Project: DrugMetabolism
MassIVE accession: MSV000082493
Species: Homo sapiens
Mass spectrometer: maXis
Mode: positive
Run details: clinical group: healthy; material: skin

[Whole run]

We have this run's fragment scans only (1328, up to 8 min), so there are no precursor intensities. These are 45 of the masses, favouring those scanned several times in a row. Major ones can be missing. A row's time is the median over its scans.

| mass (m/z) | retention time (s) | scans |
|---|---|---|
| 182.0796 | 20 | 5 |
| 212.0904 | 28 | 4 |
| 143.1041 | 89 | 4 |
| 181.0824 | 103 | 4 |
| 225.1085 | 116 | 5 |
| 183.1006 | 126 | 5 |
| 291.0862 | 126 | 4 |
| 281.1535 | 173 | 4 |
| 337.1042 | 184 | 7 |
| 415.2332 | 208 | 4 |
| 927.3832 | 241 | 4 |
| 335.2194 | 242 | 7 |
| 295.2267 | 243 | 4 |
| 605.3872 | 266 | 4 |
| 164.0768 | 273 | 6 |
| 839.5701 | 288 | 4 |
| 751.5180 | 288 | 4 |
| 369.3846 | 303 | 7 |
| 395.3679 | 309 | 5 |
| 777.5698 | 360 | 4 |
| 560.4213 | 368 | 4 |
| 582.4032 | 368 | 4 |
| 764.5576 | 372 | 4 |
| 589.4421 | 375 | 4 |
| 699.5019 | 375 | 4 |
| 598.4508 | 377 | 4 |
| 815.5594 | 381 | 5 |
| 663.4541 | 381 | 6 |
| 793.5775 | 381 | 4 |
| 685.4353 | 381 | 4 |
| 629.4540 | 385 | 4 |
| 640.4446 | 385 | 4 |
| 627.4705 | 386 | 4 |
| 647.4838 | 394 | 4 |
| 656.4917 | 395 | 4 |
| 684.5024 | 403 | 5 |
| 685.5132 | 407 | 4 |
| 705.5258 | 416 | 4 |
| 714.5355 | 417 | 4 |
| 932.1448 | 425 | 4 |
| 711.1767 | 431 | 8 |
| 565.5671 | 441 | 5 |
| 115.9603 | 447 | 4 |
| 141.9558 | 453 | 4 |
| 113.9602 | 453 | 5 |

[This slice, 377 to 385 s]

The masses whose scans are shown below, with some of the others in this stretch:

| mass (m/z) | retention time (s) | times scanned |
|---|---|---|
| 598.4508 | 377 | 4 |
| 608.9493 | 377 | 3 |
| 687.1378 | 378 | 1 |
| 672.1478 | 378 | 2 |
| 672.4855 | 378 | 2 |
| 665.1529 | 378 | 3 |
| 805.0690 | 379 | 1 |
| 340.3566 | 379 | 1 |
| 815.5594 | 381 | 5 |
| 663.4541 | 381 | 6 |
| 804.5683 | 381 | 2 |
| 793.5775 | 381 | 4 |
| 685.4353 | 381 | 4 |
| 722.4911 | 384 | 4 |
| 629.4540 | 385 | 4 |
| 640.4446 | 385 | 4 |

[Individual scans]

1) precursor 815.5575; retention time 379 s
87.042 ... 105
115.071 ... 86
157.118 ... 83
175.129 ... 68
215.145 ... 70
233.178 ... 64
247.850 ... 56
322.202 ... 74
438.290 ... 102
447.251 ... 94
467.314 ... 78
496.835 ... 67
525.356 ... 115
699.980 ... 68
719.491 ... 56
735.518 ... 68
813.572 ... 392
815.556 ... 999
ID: The ion is C46H81NaO8P+. This ion alone may not settle the call.

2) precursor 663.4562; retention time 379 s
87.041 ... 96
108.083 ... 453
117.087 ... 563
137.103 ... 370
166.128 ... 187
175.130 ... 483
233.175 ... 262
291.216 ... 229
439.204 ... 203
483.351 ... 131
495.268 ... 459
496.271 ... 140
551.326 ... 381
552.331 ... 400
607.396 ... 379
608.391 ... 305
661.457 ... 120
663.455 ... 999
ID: The ion is C42H64O4P+. This scan alone may not settle the call.

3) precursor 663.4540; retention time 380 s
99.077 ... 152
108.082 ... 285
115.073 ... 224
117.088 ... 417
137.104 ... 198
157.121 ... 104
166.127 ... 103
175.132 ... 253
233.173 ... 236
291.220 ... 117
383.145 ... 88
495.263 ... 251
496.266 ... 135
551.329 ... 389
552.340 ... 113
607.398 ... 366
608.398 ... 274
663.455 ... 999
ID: The ion is C42H64O4P+.

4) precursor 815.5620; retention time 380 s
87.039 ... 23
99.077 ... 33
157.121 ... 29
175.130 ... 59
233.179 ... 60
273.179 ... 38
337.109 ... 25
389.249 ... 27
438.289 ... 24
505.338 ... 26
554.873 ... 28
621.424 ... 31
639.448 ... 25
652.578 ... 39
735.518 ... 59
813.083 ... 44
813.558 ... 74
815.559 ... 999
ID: Tentative composition C46H81NaO8P+. This ion alone may not settle the call.
Fragment ions: 815.559 = C46H81NaO8P+ (precursor) | 639.448 = C38H65NaO4P+ | 273.179 = C16H26NaO2+ | 175.130 = C9H19O3+ | 157.121 = C9H17O2+

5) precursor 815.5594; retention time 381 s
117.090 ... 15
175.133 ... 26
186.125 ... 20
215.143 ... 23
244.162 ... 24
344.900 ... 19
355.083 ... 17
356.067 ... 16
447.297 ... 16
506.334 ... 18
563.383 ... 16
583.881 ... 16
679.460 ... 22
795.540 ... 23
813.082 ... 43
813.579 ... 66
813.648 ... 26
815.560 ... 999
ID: Tentative composition C46H81NaO8P+. This ion alone may not settle the call.

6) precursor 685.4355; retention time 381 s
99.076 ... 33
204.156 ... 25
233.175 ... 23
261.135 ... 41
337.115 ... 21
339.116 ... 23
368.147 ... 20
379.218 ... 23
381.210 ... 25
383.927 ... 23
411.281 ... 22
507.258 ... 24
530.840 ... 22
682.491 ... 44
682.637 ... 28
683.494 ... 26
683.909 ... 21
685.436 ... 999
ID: The ion is C42H63NaO4P+. This ion alone may not settle the call.

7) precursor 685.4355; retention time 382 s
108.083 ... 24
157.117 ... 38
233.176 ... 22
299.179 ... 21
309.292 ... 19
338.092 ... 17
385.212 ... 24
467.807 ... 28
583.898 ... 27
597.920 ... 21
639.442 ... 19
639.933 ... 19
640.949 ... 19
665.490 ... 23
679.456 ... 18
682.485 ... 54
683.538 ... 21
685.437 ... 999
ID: The ion is C42H63NaO4P+. This ion alone may not settle the call.

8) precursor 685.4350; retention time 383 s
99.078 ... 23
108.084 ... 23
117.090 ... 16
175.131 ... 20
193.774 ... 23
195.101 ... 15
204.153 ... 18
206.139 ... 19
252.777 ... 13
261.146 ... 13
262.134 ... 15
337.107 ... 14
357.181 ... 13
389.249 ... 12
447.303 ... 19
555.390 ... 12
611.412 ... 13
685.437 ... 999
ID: The ion is C42H63NaO4P+. This ion alone may not settle the call.

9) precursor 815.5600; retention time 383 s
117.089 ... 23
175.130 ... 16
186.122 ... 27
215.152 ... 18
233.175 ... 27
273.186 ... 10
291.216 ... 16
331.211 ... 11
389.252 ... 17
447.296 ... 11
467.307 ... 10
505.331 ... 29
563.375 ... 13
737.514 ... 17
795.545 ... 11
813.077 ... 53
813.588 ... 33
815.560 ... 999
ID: Tentative composition C46H81NaO8P+. This ion alone may not settle the call.

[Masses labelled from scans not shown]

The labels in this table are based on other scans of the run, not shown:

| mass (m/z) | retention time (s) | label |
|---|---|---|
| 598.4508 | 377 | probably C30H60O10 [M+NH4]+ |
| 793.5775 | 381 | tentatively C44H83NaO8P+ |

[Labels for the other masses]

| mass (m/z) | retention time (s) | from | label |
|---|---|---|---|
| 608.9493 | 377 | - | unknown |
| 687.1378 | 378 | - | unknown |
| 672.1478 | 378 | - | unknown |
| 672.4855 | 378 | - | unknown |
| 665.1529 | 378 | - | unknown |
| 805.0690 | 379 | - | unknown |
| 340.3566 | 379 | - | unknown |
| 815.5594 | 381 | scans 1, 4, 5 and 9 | probably C46H81NaO8P+ |
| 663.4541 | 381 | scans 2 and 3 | probably C42H64O4P+ |
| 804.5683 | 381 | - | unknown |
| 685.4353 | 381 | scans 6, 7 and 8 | probably C42H63NaO4P+ |
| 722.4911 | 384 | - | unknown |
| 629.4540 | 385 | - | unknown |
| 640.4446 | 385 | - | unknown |